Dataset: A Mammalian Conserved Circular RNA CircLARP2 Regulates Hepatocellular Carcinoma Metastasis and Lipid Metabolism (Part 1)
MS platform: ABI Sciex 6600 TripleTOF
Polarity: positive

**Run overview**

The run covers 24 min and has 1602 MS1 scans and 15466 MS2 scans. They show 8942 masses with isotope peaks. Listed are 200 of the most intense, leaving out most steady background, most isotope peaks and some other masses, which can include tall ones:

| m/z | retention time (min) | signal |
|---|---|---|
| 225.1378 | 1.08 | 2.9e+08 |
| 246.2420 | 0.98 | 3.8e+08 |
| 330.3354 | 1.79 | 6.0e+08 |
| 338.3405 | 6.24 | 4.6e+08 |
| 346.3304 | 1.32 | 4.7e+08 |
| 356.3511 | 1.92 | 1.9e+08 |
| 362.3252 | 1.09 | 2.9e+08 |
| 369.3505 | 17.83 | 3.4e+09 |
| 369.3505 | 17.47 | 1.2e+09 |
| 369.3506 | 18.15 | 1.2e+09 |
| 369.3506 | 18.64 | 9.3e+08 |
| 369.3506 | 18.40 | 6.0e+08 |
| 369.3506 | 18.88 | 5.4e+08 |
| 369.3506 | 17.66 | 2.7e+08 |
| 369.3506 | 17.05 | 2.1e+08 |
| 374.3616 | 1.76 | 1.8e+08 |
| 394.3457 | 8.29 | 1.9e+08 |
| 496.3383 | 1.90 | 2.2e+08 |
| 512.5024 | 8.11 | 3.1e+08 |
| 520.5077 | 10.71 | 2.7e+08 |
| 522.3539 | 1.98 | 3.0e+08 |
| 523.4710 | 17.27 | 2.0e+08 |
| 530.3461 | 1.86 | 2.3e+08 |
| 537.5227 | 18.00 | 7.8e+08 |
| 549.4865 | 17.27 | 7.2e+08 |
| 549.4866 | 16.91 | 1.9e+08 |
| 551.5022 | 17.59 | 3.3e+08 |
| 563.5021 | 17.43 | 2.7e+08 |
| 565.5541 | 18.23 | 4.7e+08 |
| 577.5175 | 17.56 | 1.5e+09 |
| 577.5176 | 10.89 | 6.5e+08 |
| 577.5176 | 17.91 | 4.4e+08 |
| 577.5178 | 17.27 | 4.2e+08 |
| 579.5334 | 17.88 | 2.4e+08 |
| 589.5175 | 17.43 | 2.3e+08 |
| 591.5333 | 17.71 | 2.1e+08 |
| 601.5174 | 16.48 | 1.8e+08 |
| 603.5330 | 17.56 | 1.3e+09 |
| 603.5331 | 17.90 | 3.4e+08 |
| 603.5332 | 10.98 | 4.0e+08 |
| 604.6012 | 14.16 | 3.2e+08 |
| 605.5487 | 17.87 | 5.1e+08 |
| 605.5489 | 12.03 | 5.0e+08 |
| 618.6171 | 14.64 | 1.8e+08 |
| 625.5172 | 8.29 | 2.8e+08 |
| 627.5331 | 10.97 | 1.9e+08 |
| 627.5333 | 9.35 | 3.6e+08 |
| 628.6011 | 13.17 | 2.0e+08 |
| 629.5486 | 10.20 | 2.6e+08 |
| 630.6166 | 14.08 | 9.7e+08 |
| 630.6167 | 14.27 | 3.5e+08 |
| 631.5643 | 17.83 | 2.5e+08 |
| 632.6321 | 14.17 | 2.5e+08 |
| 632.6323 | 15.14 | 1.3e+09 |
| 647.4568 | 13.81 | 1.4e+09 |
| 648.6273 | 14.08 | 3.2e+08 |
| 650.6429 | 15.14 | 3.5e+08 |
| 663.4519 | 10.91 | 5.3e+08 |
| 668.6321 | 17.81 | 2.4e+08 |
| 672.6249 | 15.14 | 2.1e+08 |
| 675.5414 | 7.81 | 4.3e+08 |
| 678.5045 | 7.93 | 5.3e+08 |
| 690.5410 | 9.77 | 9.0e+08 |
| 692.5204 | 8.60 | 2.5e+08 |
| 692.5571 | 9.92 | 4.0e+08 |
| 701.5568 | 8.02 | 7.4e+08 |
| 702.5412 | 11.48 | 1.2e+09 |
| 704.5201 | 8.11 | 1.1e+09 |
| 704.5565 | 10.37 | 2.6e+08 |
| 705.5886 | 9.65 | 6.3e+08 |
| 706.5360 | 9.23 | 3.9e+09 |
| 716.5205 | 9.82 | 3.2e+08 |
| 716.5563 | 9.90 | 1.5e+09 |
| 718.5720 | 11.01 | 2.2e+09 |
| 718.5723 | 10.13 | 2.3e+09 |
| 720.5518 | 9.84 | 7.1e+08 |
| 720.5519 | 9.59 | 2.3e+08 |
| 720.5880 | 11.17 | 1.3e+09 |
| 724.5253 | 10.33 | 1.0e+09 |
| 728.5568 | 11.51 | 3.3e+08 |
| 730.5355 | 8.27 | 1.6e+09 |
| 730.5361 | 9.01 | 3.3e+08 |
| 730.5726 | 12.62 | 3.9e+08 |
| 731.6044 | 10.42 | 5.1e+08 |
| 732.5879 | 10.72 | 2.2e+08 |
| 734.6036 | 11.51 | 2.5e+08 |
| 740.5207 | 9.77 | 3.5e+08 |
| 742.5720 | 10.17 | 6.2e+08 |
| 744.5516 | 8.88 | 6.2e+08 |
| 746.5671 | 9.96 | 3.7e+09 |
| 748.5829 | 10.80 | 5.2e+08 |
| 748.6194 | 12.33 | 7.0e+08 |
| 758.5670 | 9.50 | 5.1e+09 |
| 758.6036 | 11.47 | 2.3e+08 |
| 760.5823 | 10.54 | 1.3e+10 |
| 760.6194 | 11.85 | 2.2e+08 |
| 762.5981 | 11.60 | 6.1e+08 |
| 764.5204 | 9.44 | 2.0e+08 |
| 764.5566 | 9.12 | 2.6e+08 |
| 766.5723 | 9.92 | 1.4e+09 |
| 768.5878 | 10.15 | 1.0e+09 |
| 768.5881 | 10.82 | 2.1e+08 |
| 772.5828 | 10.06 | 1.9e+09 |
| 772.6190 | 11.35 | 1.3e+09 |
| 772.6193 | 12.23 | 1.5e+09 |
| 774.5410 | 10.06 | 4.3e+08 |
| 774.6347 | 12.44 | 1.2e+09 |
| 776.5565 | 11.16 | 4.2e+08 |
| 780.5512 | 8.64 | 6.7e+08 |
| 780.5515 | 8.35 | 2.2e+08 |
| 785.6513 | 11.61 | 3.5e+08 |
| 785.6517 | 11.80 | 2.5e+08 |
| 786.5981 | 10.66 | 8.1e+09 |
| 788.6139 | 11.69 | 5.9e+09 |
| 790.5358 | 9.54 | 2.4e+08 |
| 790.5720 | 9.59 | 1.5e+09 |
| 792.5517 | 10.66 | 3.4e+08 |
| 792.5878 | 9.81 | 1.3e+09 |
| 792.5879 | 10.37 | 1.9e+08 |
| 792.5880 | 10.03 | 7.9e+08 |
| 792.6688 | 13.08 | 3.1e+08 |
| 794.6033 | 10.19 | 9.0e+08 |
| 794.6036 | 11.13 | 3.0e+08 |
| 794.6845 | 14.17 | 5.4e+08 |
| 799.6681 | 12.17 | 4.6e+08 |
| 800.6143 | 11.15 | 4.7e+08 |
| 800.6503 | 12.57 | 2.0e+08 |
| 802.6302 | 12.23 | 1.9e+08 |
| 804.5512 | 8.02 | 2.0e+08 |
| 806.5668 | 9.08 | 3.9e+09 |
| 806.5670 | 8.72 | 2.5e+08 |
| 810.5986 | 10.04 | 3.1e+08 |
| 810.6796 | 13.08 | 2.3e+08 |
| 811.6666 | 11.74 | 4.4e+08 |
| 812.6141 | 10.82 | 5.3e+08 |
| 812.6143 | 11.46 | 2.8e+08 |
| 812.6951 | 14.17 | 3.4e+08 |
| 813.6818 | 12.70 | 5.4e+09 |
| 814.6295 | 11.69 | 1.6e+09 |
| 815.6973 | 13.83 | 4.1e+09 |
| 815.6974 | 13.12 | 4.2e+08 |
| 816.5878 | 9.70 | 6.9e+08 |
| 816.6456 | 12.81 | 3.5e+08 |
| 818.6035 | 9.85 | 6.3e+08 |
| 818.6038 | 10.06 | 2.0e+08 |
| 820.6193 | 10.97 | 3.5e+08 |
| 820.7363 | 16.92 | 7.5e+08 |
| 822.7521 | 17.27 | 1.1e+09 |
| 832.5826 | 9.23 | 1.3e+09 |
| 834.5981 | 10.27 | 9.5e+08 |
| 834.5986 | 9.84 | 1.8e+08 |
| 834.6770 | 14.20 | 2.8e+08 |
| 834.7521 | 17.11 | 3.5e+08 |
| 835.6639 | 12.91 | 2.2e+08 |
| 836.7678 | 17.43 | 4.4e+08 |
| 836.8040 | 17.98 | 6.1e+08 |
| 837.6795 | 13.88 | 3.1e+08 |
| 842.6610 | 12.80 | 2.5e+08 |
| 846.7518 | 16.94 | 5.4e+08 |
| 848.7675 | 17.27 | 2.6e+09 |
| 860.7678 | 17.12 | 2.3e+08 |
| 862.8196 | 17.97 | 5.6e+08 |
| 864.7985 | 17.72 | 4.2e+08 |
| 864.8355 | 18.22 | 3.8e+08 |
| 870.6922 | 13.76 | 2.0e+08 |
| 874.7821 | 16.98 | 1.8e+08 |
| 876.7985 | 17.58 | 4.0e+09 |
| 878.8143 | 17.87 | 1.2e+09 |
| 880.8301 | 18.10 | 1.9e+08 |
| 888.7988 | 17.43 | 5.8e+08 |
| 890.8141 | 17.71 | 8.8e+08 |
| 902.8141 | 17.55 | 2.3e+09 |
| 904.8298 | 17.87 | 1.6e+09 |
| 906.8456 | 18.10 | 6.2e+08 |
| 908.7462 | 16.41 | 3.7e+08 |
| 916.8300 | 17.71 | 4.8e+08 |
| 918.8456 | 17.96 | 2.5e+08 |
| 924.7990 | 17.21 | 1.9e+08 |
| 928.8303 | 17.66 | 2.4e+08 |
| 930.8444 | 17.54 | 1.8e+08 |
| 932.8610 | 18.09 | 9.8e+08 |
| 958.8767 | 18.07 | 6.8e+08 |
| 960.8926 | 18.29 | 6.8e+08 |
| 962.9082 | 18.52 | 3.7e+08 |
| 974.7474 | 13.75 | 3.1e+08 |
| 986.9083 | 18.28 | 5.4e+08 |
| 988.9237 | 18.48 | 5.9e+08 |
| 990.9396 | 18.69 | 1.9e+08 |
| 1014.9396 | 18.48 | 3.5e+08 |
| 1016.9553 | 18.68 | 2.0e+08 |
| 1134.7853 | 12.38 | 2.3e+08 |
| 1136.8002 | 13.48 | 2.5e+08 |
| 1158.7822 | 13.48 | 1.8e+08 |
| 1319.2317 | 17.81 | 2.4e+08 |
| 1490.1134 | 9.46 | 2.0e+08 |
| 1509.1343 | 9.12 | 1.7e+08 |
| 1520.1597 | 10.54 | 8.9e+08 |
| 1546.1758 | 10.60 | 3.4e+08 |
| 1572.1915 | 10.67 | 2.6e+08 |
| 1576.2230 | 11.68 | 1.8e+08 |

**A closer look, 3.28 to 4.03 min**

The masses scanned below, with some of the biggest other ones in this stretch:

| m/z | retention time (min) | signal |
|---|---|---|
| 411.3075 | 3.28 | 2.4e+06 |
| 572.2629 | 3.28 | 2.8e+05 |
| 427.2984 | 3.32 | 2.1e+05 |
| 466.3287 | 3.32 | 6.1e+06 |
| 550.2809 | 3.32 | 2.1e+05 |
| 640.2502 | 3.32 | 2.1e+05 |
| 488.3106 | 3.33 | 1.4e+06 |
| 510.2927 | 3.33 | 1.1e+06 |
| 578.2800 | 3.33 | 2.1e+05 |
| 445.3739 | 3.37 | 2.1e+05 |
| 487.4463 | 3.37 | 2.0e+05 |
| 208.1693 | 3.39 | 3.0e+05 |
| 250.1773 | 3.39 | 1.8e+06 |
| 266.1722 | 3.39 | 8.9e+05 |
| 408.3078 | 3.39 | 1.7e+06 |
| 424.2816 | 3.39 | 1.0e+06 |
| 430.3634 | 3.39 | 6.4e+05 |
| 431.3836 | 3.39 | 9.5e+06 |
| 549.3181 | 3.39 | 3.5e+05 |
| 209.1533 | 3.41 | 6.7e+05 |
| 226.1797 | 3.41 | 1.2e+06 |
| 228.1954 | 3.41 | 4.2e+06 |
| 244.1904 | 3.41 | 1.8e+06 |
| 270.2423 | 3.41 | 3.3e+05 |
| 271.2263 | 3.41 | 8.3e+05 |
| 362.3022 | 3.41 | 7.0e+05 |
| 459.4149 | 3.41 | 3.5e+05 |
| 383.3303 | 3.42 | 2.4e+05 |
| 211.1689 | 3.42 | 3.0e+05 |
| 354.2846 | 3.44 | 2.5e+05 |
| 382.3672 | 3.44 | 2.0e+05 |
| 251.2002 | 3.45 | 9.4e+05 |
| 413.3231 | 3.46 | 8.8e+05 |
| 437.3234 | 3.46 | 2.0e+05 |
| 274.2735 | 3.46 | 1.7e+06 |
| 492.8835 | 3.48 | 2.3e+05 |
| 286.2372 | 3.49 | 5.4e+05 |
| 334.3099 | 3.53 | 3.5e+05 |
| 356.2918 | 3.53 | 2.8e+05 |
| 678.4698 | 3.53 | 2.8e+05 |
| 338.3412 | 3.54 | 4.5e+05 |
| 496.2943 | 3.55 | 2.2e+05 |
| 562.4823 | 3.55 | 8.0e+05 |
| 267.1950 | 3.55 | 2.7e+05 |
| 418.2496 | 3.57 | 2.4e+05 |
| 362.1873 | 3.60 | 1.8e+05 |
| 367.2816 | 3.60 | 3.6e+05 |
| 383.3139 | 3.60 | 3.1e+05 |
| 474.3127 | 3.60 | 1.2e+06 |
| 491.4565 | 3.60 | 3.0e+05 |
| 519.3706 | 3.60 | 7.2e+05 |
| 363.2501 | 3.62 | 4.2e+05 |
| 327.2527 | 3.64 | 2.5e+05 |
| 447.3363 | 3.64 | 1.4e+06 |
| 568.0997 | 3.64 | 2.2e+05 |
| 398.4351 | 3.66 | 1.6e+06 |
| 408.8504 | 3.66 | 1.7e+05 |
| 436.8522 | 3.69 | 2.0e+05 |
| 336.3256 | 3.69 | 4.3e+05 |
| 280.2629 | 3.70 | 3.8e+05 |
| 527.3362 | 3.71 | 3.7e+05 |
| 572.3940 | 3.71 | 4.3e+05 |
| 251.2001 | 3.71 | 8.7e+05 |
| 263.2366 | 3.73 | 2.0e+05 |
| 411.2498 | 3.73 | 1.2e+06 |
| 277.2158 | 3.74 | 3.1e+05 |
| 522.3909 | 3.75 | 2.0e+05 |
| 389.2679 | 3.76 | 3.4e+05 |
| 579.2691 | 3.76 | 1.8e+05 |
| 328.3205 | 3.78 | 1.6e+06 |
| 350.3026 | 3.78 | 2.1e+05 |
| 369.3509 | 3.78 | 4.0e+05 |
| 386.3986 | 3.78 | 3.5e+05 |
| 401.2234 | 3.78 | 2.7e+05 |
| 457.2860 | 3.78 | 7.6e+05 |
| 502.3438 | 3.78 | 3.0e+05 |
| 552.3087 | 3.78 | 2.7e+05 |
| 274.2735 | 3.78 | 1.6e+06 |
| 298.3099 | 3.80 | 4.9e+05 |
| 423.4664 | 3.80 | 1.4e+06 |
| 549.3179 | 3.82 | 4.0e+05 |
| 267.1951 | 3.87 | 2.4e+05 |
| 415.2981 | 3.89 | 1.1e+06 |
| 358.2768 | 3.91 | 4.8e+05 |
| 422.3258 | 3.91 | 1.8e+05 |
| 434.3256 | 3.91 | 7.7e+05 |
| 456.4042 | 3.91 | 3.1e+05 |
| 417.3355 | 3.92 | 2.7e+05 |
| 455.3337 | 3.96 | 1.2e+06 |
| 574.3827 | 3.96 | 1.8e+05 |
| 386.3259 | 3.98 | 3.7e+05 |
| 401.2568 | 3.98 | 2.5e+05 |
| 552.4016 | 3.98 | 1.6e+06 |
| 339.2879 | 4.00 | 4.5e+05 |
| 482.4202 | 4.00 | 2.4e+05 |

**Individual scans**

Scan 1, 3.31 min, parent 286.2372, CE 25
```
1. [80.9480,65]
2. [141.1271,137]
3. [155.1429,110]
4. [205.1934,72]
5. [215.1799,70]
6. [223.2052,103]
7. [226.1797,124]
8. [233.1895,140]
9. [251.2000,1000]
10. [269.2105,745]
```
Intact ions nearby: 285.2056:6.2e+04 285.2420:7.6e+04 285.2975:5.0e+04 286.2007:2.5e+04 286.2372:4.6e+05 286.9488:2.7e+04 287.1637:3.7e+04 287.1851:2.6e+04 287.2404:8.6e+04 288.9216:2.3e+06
C16H32NO3+; most likely C16H28O3 as [M+NH4]+. No structure assigned. (p = 0.85).
Peaks: 141.1271 C9H17O+; 155.1429 C10H19O+; 215.1799 C16H23+; 223.2052 C15H27O+ (loss of CH5NO2); 226.1797 C13H24NO2+ (loss of C3H8O); 233.1895 C16H25O+ (loss of 2 H2O + NH3); 251.2000 C16H27O2+ (loss of H2O + NH3); 269.2105 C16H29O3+ (loss of NH3)

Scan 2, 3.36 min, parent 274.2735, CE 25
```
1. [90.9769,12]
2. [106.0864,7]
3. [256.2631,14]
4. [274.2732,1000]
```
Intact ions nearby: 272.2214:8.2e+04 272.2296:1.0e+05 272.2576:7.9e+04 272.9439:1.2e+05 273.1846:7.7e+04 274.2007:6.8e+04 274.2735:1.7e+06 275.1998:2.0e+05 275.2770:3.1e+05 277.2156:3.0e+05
Ion formula C16H36NO2+; adduct and structure open. (p = 1.00).
Peaks: 106.0864 C4H12NO2+; 256.2631 C16H34NO+ (loss of H2O); 274.2732 C16H36NO2+ (precursor)

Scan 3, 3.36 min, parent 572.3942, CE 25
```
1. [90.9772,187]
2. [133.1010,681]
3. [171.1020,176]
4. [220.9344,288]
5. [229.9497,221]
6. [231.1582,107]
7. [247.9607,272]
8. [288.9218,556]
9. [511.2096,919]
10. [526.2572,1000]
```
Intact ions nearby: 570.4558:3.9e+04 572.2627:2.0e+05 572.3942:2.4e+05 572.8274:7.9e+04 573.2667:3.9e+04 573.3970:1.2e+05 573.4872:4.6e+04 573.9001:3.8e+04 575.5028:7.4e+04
By mass alone: 171.1020 C9H15O3+, 133.1010 C10H13+. The spectrum may be mixed.

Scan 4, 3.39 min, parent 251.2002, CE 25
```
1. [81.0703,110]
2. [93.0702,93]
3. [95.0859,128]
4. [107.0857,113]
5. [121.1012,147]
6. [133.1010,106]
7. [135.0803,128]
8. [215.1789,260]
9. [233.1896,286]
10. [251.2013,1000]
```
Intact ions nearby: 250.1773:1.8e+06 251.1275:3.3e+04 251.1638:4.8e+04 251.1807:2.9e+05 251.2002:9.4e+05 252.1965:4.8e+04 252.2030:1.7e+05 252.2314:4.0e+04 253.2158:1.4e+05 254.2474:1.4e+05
Ion formula C16H27O2+; adduct and structure open. (p = 1.00).
Peaks: 81.0703 C6H9+; 93.0702 C7H9+; 95.0859 C7H11+; 107.0857 C8H11+; 121.1012 C9H13+; 133.1010 C10H13+; 135.0803 C9H11O+; 215.1789 C16H23+ (loss of 2 H2O); 233.1896 C16H25O+ (loss of H2O); 251.2013 C16H27O2+ (precursor)

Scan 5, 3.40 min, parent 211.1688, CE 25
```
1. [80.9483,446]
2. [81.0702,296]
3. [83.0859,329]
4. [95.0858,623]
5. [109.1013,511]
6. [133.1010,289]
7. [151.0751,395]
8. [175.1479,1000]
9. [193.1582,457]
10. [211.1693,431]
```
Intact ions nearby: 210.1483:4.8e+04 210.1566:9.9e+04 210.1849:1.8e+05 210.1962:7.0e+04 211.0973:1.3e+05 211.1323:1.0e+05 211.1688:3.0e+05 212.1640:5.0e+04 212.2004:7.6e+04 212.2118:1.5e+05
Ion formula C13H23O2+; adduct and structure open. (p = 1.00).
Peaks: 81.0702 C6H9+; 83.0859 C6H11+; 95.0858 C7H11+; 109.1013 C8H13+; 133.1010 C10H13+; 175.1479 C13H19+ (loss of 2 H2O); 193.1582 C13H21O+ (loss of H2O); 211.1693 C13H23O2+ (precursor)

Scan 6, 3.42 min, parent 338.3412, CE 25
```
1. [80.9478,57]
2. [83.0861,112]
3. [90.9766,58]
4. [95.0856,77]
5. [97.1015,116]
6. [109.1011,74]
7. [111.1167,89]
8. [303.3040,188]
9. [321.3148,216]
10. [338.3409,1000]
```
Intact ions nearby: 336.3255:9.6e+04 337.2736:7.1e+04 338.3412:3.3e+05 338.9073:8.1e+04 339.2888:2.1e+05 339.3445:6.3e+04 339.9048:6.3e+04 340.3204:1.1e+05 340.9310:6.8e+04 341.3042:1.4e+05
C22H44NO+; most likely C22H43NO as [M+H]+. No structure assigned. (p = 0.96). Class: Fatty Acyls.
Peaks: 83.0861 C6H11+; 95.0856 C7H11+; 97.1015 C7H13+; 109.1011 C8H13+; 111.1167 C8H15+; 303.3040 C22H39+ (loss of H2O + NH3); 321.3148 C22H41O+ (loss of NH3); 338.3409 C22H44NO+ (precursor)

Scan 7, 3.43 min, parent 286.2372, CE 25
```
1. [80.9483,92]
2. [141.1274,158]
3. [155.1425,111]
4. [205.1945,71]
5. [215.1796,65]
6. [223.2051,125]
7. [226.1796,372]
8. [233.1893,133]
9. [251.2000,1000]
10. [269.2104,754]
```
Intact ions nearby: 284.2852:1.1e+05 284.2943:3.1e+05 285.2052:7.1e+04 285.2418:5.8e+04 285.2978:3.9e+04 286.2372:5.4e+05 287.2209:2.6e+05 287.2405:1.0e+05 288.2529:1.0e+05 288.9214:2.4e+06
Ion formula C16H32NO3+; adduct and structure open. (p = 1.00).
Peaks: 141.1274 C9H17O+; 155.1425 C10H19O+; 205.1945 C15H25+; 215.1796 C16H23+; 223.2051 C15H27O+ (loss of CH5NO2); 226.1796 C13H24NO2+ (loss of C3H8O); 233.1893 C16H25O+ (loss of 2 H2O + NH3); 251.2000 C16H27O2+ (loss of H2O + NH3); 269.2104 C16H29O3+ (loss of NH3)

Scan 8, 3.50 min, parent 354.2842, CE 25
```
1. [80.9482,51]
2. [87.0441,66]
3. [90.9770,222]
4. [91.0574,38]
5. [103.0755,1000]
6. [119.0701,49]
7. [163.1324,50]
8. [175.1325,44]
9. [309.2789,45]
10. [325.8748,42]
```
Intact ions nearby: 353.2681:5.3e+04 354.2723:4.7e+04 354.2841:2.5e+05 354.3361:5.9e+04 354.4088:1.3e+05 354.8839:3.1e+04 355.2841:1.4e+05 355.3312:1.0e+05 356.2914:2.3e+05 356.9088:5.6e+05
By mass alone: 103.0755 C5H11O2+, 87.0441 C4H7O2+.

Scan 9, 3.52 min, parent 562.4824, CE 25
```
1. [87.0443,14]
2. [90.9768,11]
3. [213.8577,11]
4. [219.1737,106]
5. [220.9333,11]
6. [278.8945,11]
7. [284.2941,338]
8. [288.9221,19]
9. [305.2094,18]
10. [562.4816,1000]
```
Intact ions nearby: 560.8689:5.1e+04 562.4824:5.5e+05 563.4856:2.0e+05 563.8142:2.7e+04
Formula candidates: C35H64NO4+, score 0.83. Under C35H64NO4+: fragment formulas: 284.2941 C18H38NO+, 219.1737 C15H23O+, 87.0443 C4H7O2+.

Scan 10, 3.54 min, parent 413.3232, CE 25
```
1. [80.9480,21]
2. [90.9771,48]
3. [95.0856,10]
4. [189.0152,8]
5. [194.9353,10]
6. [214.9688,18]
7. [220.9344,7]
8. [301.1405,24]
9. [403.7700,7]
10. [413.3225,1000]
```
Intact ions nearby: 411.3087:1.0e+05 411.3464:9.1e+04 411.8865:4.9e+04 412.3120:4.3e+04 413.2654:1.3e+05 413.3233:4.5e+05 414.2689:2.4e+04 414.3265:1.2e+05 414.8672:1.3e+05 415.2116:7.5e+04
Ion formula C22H46NaO5+; adduct and structure open. Another ion of the same compound would help confirm this.

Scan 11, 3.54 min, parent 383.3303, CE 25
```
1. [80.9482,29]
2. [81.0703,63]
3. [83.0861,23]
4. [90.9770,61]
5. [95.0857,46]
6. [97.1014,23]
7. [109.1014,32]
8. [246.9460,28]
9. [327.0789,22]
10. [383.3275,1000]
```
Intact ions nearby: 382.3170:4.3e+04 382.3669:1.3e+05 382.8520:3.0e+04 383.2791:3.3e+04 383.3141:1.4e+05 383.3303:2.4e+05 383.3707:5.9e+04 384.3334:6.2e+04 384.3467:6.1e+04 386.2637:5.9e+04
By mass alone: 109.1014 C8H13+, 97.1014 C7H13+, 95.0857 C7H11+, 81.0703 C6H9+. The spectrum may be mixed.

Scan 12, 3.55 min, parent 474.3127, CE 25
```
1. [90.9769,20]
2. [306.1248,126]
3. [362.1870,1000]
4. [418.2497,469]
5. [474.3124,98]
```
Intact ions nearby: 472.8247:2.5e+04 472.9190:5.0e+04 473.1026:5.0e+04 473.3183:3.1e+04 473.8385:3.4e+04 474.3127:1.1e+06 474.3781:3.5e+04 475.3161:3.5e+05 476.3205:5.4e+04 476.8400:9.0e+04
Ion formula probably C28H45NO3P+. (p = 0.72). Class: Benzene and substituted derivatives.
Peaks: 306.1248 C16H21NO3P+; 362.1870 C20H29NO3P+; 418.2497 C24H37NO3P+ (loss of C4H8); 474.3124 C28H45NO3P+ (precursor)
Candidates for C28H44NO3P [M+H]+, with the chance of each: CC(C)(C)c1ccc(OP(N)(=O)Oc2ccc(C(C)(C)C)cc2C(C)(C)C)c(C(C)(C)C)c1 (in silico): 18%; something else: 82%

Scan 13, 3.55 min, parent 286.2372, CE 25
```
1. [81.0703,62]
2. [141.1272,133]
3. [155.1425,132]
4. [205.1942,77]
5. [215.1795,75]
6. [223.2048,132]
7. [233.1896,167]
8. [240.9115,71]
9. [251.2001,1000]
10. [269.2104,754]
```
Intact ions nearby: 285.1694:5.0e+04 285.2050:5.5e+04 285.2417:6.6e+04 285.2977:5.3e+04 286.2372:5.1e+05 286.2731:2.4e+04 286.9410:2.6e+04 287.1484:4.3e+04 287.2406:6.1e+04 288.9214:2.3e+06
C16H32NO3+; most likely C16H28O3 as [M+NH4]+. No structure assigned. (p = 0.84).
Peaks: 81.0703 C6H9+; 141.1272 C9H17O+; 155.1425 C10H19O+; 215.1795 C16H23+; 223.2048 C15H27O+ (loss of CH5NO2); 233.1896 C16H25O+ (loss of 2 H2O + NH3); 251.2001 C16H27O2+ (loss of H2O + NH3); 269.2104 C16H29O3+ (loss of NH3)

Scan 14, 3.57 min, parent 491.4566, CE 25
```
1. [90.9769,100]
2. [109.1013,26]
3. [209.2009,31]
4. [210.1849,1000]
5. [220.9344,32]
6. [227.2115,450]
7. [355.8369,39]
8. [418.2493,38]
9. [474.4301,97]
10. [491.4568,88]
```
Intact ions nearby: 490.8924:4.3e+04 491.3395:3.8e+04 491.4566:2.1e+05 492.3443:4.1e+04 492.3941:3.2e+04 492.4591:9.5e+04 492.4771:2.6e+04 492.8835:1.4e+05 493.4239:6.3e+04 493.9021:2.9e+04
Ion formula C31H59N2O2+; adduct and structure open. (p = 0.95).
Peaks: 210.1849 C13H24NO+; 227.2115 C13H27N2O+; 474.4301 C31H56NO2+ (loss of NH3); 491.4568 C31H59N2O2+ (precursor)

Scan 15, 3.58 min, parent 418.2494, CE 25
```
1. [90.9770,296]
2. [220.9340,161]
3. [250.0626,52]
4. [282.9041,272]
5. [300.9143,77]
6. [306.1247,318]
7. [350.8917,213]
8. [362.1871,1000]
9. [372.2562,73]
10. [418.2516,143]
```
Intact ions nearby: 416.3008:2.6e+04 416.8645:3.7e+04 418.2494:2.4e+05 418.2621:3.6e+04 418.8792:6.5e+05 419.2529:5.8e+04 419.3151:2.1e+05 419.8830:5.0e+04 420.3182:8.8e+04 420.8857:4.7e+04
Appears at about the same time as scan 12, which has this ion among its fragments, so it may be a piece formed before the scan. Going by this scan only: Mass differences fit C4H8 to 362.1871. Formula candidates: C24H37NO3P+, score 0.19.

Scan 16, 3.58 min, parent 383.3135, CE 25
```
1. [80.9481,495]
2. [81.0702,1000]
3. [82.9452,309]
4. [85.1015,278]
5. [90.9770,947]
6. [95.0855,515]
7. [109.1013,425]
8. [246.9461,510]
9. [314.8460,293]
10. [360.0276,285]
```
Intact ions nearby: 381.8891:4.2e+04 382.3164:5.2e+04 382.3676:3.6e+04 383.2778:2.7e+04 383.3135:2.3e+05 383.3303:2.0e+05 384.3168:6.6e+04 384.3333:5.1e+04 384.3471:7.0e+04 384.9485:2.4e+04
By mass alone: 109.1013 C8H13+, 95.0855 C7H11+, 85.1015 C6H13+, 81.0702 C6H9+. The spectrum may be mixed.

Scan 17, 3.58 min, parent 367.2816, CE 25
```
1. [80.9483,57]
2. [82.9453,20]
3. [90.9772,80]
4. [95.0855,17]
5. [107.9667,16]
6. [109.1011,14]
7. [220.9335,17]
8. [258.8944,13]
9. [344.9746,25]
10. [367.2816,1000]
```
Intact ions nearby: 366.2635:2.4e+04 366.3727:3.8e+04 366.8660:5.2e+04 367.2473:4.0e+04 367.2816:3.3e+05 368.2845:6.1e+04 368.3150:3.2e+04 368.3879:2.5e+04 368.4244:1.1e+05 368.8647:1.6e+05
By mass alone: 109.1011 C8H13+, 95.0855 C7H11+.

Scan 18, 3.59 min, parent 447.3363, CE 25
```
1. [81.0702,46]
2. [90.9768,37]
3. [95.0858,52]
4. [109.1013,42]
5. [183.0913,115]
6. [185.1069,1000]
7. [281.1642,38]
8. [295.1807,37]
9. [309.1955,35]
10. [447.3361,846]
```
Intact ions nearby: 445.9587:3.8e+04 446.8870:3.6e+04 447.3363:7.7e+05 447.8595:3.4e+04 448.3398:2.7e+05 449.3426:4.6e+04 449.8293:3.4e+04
C30H43N2O+; most likely C30H42N2O as [M+H]+. No structure assigned. (p = 0.94). Class: Benzene and substituted derivatives.
Peaks: 81.0702 C6H9+; 95.0858 C7H11+; 109.1013 C8H13+; 183.0913 C12H11N2+; 185.1069 C12H13N2+; 447.3361 C30H43N2O+ (precursor)

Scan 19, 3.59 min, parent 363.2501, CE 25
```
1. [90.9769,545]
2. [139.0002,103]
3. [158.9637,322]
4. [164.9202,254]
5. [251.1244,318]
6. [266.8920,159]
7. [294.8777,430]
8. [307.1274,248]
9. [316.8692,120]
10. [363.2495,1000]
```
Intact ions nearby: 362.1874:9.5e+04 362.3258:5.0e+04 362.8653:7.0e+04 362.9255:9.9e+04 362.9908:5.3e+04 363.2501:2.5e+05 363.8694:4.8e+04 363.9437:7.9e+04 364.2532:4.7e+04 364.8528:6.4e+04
Ion formula probably C20H36NaO4+. Some main peaks are unassigned, so the spectrum may be mixed. The spectrum may be mixed.

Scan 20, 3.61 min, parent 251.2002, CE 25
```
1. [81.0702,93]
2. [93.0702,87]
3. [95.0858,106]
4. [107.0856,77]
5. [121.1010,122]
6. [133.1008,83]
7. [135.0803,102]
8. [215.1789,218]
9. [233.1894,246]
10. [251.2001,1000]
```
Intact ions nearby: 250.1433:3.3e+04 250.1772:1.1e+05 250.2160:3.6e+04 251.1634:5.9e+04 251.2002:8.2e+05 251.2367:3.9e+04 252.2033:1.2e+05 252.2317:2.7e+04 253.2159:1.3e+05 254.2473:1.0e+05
Ion formula C16H27O2+; adduct and structure open. (p = 1.00).
Peaks: 81.0702 C6H9+; 93.0702 C7H9+; 95.0858 C7H11+; 107.0856 C8H11+; 121.1010 C9H13+; 133.1008 C10H13+; 135.0803 C9H11O+; 215.1789 C16H23+ (loss of 2 H2O); 233.1894 C16H25O+ (loss of H2O); 251.2001 C16H27O2+ (precursor)

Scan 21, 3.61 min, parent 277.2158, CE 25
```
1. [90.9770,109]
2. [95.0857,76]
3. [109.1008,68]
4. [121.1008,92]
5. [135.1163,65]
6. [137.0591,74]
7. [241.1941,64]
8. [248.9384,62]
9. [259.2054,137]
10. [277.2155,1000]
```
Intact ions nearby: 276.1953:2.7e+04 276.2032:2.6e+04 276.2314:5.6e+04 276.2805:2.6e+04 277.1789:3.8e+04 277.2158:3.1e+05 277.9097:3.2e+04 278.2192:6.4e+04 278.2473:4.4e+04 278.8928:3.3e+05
Ion formula C18H29O2+; adduct and structure open. (p = 1.00).
Peaks: 95.0857 C7H11+; 109.1008 C8H13+; 121.1008 C9H13+; 135.1163 C10H15+; 137.0591 C8H9O2+; 259.2054 C18H27O+ (loss of H2O); 277.2155 C18H29O2+ (precursor)

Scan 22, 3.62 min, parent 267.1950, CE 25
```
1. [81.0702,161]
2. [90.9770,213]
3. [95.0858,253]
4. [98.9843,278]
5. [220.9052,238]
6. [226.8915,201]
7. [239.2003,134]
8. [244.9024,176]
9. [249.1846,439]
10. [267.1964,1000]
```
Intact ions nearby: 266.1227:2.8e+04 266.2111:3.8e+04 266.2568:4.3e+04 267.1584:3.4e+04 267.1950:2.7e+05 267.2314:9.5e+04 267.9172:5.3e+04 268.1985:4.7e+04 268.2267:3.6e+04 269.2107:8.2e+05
Ion formula C16H27O3+; adduct and structure open. (p = 0.94).
Peaks: 81.0702 C6H9+; 95.0858 C7H11+; 239.2003 C15H27O2+ (loss of CO); 249.1846 C16H25O2+ (loss of H2O); 267.1964 C16H27O3+ (precursor)

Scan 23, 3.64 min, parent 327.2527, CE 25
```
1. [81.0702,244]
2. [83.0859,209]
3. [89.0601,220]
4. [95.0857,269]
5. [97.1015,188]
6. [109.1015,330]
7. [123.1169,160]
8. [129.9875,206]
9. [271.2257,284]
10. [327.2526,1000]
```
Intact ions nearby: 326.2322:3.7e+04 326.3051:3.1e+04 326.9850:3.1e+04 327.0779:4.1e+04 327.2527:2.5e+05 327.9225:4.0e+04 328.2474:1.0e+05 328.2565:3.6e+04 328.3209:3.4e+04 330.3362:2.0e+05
Ion formula C19H35O4+; adduct and structure open. (p = 0.98).
Peaks: 81.0702 C6H9+; 83.0859 C6H11+; 95.0857 C7H11+; 97.1015 C7H13+; 109.1015 C8H13+; 123.1169 C9H15+; 327.2526 C19H35O4+ (precursor)

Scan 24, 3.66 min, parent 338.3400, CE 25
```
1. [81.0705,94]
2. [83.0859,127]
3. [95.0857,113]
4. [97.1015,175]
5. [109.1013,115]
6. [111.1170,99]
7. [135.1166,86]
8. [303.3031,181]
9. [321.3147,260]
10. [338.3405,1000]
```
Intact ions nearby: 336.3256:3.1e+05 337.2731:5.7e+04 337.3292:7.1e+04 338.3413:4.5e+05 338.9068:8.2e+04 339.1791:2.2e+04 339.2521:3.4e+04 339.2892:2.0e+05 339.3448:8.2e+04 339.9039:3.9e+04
C22H44NO+; most likely C22H43NO as [M+H]+. No structure assigned. (p = 0.97). Class: Fatty Acyls.
Peaks: 81.0705 C6H9+; 83.0859 C6H11+; 95.0857 C7H11+; 97.1015 C7H13+; 109.1013 C8H13+; 111.1170 C8H15+; 135.1166 C10H15+; 321.3147 C22H41O+ (loss of NH3); 338.3405 C22H44NO+ (precursor)

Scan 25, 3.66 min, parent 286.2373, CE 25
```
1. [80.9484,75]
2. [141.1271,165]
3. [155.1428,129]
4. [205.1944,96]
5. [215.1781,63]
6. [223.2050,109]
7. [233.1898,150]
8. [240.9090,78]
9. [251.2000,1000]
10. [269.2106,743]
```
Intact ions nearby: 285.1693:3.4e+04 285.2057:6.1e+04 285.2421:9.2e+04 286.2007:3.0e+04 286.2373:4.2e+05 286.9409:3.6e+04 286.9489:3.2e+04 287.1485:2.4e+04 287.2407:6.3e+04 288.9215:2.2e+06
C16H32NO3+; most likely C16H28O3 as [M+NH4]+. No structure assigned. (p = 0.84).
Peaks: 141.1271 C9H17O+; 155.1428 C10H19O+; 205.1944 C15H25+; 223.2050 C15H27O+ (loss of CH5NO2); 233.1898 C16H25O+ (loss of 2 H2O + NH3); 251.2000 C16H27O2+ (loss of H2O + NH3); 269.2106 C16H29O3+ (loss of NH3)

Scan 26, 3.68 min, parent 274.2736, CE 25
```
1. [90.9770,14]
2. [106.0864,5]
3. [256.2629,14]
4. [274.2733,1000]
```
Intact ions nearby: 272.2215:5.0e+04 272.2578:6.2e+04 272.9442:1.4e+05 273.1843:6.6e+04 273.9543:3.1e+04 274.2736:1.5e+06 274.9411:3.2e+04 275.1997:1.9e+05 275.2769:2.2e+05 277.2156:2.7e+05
Ion formula C16H36NO2+; adduct and structure open. (p = 0.98).
Peaks: 106.0864 C4H12NO2+; 256.2629 C16H34NO+ (loss of H2O); 274.2733 C16H36NO2+ (precursor)
Candidates, with the chance of each: Palmitic acid, CCCCCCCCCCCCCCCC(=O)O as [M+NH4]+: 9%; Lauryldiethanolamine, CCCCCCCCCCCCN(CCO)CCO as [M+H]+: 5%; something else: 86%

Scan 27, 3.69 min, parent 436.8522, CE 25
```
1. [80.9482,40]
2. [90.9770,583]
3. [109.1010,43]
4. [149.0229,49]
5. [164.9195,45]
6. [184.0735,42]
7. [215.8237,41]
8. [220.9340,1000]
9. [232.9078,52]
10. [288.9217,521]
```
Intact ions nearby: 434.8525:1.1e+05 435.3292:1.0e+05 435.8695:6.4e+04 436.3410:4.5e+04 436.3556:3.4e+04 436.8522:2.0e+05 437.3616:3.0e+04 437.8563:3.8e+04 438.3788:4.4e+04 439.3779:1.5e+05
Reads as inorganic or metal-containing ion. (p = 0.80)

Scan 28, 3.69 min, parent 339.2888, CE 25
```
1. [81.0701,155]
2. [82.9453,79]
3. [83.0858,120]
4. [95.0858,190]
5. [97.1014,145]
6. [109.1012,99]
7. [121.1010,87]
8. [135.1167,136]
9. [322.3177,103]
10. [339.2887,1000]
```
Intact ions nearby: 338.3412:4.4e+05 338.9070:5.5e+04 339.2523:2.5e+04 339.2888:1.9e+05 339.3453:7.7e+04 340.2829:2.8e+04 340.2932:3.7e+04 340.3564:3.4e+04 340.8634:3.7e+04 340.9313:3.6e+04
Ion formula C21H39O3+; adduct and structure open. (p = 1.00). Class: Glycerolipids.
Peaks: 81.0701 C6H9+; 83.0858 C6H11+; 95.0858 C7H11+; 97.1014 C7H13+; 109.1012 C8H13+; 121.1010 C9H13+; 135.1167 C10H15+; 339.2887 C21H39O3+ (precursor)

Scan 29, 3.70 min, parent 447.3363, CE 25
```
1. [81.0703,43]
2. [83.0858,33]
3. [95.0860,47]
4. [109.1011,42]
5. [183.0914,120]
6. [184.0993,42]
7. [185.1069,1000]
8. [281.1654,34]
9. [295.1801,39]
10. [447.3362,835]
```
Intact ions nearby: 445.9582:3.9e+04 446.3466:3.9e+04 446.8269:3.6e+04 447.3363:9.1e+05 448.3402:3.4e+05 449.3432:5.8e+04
C30H43N2O+; most likely C30H42N2O as [M+H]+. No structure assigned. (p = 0.94). Class: Benzene and substituted derivatives.
Peaks: 81.0703 C6H9+; 95.0860 C7H11+; 109.1011 C8H13+; 183.0914 C12H11N2+; 185.1069 C12H13N2+; 447.3362 C30H43N2O+ (precursor)

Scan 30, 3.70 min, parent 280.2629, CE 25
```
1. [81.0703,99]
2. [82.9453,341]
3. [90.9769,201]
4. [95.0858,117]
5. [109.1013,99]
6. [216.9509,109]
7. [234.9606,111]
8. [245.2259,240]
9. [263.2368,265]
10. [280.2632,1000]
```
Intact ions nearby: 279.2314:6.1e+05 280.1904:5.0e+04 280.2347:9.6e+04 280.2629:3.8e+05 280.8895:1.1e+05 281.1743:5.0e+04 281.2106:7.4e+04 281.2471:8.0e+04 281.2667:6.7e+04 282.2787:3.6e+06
Ion formula C18H34NO+; adduct and structure open. A better scan would help confirm this. (p = 0.96).
Peaks: 81.0703 C6H9+; 95.0858 C7H11+; 109.1013 C8H13+; 245.2259 C18H29+ (loss of H2O + NH3); 263.2368 C18H31O+ (loss of NH3); 280.2632 C18H34NO+ (precursor)

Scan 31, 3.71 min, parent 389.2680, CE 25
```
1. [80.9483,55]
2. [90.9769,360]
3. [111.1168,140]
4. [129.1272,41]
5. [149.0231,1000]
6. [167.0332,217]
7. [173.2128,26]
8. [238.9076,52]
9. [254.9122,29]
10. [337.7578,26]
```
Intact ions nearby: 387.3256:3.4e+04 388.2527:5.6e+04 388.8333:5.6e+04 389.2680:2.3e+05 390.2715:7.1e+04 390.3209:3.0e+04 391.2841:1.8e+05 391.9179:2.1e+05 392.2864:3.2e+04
Ion formula C24H37O4+; adduct and structure open. (p = 0.99). Class: Benzene and substituted derivatives.
Peaks: 111.1168 C8H15+; 129.1272 C8H17O+; 149.0231 C8H5O3+; 167.0332 C8H7O4+
Candidates for C24H36O4 [M+H]+, with the chance of each: 2-O-(2-cyclohexylethyl) 1-O-octyl benzene-1,2-dicarboxylate, CCCCCCCCOC(=O)c1ccccc1C(=O)OCCC1CCCCC1: 6%; 2-O-(2-ethylcyclohexyl) 1-O-octyl benzene-1,2-dicarboxylate, CCCCCCCCOC(=O)c1ccccc1C(=O)OC1CCCCC1CC: 6%; CCCCC(CC)COC(=O)c1ccccc1C(=O)OCCC1CCCCC1: 6%; something else: 82%

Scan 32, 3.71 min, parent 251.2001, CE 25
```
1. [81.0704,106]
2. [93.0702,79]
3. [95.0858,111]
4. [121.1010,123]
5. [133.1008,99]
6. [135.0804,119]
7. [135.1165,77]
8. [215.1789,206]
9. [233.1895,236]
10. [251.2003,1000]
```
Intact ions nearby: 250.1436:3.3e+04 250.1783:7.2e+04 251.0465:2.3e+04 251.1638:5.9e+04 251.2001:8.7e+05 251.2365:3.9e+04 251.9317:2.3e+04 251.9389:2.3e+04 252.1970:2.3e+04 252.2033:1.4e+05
Ion formula C16H27O2+; adduct and structure open. (p = 1.00).
Peaks: 81.0704 C6H9+; 93.0702 C7H9+; 95.0858 C7H11+; 121.1010 C9H13+; 133.1008 C10H13+; 135.0804 C9H11O+; 135.1165 C10H15+; 215.1789 C16H23+ (loss of 2 H2O); 233.1895 C16H25O+ (loss of H2O); 251.2003 C16H27O2+ (precursor)

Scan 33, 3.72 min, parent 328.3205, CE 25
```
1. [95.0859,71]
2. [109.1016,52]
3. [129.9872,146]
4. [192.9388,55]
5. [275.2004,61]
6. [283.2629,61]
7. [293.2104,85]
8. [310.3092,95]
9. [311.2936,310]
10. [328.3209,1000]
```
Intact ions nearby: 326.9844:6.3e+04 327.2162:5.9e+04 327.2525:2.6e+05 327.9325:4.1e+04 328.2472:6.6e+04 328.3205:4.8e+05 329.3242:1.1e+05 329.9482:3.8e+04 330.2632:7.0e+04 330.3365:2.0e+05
Ion formula C20H42NO2+; adduct and structure open. (p = 0.94).
Peaks: 95.0859 C7H11+; 109.1016 C8H13+; 283.2629 C18H35O2+ (loss of C2H7N); 311.2936 C20H39O2+ (loss of NH3); 328.3209 C20H42NO2+ (precursor)

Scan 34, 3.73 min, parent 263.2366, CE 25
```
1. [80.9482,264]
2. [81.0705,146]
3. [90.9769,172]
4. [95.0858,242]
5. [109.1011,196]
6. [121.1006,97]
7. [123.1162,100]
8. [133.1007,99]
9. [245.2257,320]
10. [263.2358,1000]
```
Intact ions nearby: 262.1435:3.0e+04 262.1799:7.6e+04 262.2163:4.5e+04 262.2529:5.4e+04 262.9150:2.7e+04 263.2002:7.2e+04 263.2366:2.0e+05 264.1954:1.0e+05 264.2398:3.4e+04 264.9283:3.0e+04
Ion formula C18H31O+; adduct and structure open. (p = 1.00).
Peaks: 81.0705 C6H9+; 95.0858 C7H11+; 109.1011 C8H13+; 121.1006 C9H13+; 123.1162 C9H15+; 133.1007 C10H13+; 245.2257 C18H29+ (loss of H2O); 263.2358 C18H31O+ (precursor)

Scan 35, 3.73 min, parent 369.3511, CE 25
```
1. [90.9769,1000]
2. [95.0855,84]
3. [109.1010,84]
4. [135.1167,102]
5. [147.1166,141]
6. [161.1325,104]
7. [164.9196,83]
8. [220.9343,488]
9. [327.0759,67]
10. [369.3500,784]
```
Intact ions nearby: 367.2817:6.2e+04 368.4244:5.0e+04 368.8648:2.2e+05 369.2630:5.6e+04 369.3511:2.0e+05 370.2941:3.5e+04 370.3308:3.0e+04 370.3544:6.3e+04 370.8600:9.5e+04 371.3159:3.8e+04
Ion formula probably C27H45+. Some main peaks are unassigned, so the spectrum may be mixed. The spectrum may be mixed.

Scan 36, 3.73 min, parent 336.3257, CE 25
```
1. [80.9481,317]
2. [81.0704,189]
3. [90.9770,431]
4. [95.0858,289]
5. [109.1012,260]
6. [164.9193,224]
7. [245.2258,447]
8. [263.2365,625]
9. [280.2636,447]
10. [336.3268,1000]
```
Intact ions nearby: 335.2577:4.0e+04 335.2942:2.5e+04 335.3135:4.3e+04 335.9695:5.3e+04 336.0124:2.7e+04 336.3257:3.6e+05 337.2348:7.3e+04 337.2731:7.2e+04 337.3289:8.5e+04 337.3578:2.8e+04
C22H42NO+; most likely C22H41NO as [M+H]+. No structure assigned. (p = 0.72).
Peaks: 81.0704 C6H9+; 95.0858 C7H11+; 109.1012 C8H13+; 263.2365 C18H31O+ (loss of C4H11N); 280.2636 C18H34NO+ (loss of C4H8); 336.3268 C22H42NO+ (precursor)

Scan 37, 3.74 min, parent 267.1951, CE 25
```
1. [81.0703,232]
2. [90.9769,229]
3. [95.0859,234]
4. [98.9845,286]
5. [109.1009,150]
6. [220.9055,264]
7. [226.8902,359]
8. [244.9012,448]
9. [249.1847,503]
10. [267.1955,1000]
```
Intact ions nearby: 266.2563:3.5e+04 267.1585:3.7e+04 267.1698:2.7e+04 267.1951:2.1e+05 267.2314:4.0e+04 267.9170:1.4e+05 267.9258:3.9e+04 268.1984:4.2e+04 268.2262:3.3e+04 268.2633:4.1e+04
Ion formula C16H27O3+; adduct and structure open. (p = 0.94).
Peaks: 81.0703 C6H9+; 95.0859 C7H11+; 109.1009 C8H13+; 249.1847 C16H25O2+ (loss of H2O); 267.1955 C16H27O3+ (precursor)

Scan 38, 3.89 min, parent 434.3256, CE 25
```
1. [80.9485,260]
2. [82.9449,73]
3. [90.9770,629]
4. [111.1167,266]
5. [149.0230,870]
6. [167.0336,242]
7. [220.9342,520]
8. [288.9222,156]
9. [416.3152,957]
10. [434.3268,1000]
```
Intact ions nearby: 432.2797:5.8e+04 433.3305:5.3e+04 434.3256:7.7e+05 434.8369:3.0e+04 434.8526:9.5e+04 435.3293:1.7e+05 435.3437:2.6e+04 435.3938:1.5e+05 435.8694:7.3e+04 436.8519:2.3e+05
Ion formula C26H44NO4+; adduct and structure open. (p = 0.90).
Peaks: 111.1167 C8H15+; 149.0230 C8H5O3+; 167.0336 C8H7O4+; 416.3152 C26H42NO3+ (loss of H2O); 434.3268 C26H44NO4+ (precursor)

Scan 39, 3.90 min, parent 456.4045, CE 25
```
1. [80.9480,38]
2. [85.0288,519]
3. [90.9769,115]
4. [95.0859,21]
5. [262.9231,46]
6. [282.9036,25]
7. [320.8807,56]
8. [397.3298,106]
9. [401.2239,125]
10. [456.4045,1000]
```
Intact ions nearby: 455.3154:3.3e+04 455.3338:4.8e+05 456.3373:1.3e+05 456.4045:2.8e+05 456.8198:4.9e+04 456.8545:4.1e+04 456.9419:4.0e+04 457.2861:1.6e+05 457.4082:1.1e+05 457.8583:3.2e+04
Ion formula C27H54NO4+; adduct and structure open. (p = 0.93). Class: Fatty Acyls.
Peaks: 85.0288 C4H5O2+; 95.0859 C7H11+; 456.4045 C27H54NO4+ (precursor)

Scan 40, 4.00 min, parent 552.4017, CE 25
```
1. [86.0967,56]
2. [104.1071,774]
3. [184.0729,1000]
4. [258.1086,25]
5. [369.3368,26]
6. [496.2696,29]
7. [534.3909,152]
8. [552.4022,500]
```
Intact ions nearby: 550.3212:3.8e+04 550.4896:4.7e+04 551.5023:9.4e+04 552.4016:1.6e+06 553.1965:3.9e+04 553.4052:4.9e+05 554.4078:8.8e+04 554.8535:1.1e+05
Fragments are those of a lysophosphatidylcholine. Mass fits LPC 20:0, C28H58NO7P, as [M+H]+.
Peaks: 86.0967 C5H12N+; 104.1071 C5H14NO+; 184.0729 C5H15NO4P+; 534.3909 C28H57NO6P+ (loss of H2O); 552.4022 C28H59NO7P+ (precursor)

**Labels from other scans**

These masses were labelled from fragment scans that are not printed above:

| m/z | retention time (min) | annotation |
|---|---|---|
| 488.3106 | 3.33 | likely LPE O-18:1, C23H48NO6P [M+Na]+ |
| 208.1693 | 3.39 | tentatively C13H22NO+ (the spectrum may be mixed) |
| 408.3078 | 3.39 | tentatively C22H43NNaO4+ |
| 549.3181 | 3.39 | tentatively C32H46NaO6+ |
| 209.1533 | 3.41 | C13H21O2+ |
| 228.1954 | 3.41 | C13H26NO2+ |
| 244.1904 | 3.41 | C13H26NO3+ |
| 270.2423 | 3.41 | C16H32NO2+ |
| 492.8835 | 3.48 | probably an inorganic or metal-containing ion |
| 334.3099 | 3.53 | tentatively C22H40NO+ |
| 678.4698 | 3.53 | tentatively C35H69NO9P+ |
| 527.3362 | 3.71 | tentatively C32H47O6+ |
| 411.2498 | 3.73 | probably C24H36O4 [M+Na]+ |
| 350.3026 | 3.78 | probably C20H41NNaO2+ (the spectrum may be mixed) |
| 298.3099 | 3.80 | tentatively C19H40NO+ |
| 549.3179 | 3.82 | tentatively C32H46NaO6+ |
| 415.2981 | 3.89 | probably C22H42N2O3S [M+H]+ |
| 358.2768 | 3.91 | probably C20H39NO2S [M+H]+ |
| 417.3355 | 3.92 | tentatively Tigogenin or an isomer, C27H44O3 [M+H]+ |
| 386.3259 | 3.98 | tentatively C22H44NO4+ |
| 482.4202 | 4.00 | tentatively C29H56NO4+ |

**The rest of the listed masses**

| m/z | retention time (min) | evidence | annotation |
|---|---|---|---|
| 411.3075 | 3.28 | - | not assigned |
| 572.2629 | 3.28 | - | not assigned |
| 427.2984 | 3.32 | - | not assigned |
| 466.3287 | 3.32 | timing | probably [M+H]+ of the molecule that gives 488.3106 (likely LPE O-18:1) |
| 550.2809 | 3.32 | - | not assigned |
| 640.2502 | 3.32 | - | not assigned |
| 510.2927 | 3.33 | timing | probably [M+2Na-H]+ of the molecule that gives 488.3106 (likely LPE O-18:1) |
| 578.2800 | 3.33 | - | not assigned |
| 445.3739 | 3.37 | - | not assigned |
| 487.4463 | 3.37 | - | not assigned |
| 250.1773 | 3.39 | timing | probably [M+Na]+ of the molecule that gives 228.1954 (C13H25NO2) |
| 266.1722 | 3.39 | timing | probably [M+Na]+ of the molecule that gives 244.1904 (C13H25NO3) |
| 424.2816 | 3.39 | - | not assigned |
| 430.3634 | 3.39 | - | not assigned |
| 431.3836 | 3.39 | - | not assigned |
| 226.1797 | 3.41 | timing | probably [M+H-H2O]+ of the molecule that gives 244.1904 (C13H25NO3) |
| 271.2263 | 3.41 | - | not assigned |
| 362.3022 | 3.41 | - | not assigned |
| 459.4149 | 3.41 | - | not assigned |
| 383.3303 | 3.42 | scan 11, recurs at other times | not assigned (perhaps background, or a peak's tail) |
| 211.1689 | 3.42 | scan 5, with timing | probably [M+H-NH3]+ of the molecule that gives 228.1954 (C13H25NO2) |
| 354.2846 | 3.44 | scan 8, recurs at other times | not assigned (perhaps background, or a peak's tail) |
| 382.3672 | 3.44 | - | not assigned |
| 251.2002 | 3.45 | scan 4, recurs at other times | C16H27O2+ (perhaps background, or a peak's tail) |
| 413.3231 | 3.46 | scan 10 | probably C22H46NaO5+ |
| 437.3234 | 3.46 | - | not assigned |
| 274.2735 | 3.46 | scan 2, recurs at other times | C16H36NO2+ (perhaps background, or a peak's tail) |
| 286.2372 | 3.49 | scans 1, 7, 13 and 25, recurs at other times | probably C16H28O3 [M+NH4]+ (perhaps background, or a peak's tail) |
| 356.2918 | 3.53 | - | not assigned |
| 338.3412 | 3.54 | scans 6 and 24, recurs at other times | probably C22H43NO [M+H]+ (perhaps background, or a peak's tail) |
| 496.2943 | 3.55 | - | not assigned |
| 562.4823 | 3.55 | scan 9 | not assigned |
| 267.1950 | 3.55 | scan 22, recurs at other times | C16H27O3+ (perhaps background, or a peak's tail) |
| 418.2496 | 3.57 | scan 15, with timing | probably an in-source fragment of the molecule that gives 474.3127 (tentatively C28H45NO3P+) |
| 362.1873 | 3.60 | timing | probably an in-source fragment of the molecule that gives 474.3127 (tentatively C28H45NO3P+) |
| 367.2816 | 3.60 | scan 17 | not assigned |
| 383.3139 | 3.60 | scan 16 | not assigned |
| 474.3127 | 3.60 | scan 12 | tentatively C28H45NO3P+ |
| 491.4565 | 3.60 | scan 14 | C31H59N2O2+ |
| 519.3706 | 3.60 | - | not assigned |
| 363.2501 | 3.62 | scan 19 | tentatively C20H36NaO4+ (the spectrum may be mixed) |
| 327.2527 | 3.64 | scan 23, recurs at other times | C19H35O4+ (perhaps background, or a peak's tail) |
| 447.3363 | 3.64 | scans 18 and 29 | probably C30H42N2O [M+H]+ |
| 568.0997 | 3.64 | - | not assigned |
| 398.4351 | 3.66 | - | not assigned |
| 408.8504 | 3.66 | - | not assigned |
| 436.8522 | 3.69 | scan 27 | probably an inorganic or metal-containing ion |
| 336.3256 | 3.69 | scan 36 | probably C22H41NO [M+H]+ |
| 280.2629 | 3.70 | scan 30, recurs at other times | probably C18H34NO+ (perhaps background, or a peak's tail) |
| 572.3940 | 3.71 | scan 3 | not assigned |
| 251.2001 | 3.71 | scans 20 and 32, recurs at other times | C16H27O2+ (perhaps background, or a peak's tail) |
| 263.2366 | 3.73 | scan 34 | C18H31O+ |
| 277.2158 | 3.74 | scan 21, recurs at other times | C18H29O2+ (perhaps background, or a peak's tail) |
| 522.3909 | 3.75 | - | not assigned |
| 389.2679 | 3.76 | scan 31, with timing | probably [M+H]+ of the molecule that gives 411.2498 (C24H36O4) |
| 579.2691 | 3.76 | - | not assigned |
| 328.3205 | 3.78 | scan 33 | C20H42NO2+ |
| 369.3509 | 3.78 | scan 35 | tentatively C27H45+ (the spectrum may be mixed) |
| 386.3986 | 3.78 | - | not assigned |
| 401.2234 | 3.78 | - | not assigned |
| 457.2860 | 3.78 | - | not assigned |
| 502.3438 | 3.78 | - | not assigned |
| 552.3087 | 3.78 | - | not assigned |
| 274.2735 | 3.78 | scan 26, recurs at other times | C16H36NO2+ (perhaps background, or a peak's tail) |
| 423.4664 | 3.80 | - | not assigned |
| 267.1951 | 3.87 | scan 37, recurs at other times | C16H27O3+ (perhaps background, or a peak's tail) |
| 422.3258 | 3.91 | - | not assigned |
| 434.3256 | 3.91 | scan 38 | C26H44NO4+ |
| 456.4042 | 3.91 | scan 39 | C27H54NO4+ |
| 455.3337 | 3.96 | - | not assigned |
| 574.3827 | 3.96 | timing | probably [M+Na]+ of the molecule that gives 552.4016 (LPC 20:0) |
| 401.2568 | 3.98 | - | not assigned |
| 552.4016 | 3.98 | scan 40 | LPC 20:0, C28H58NO7P [M+H]+ |
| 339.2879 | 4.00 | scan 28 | C21H39O3+ |

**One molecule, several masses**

- At 3.33 min, 3 masses probably come from one molecule, likely LPE O-18:1 (C23H48NO6P): 488.3106 [M+Na]+, 466.3287 [M+H]+ and 510.2927 [M+2Na-H]+.
- At 3.41 min, 3 masses probably come from one molecule, C13H25NO2: 228.1954 [M+H]+, 250.1773 [M+Na]+ and 211.1689 [M+H-NH3]+.
- At 3.41 min, 3 masses probably come from one molecule, C13H25NO3: 244.1904 [M+H]+, 266.1722 [M+Na]+ and 226.1797 [M+H-H2O]+.
- At 3.73 min, 2 masses probably come from one molecule, C24H36O4: 411.2498 [M+Na]+ and 389.2679 [M+H]+.
- At 3.98 min, 2 masses probably come from one molecule, LPC 20:0 (C28H58NO7P): 552.4016 [M+H]+ and 574.3827 [M+Na]+.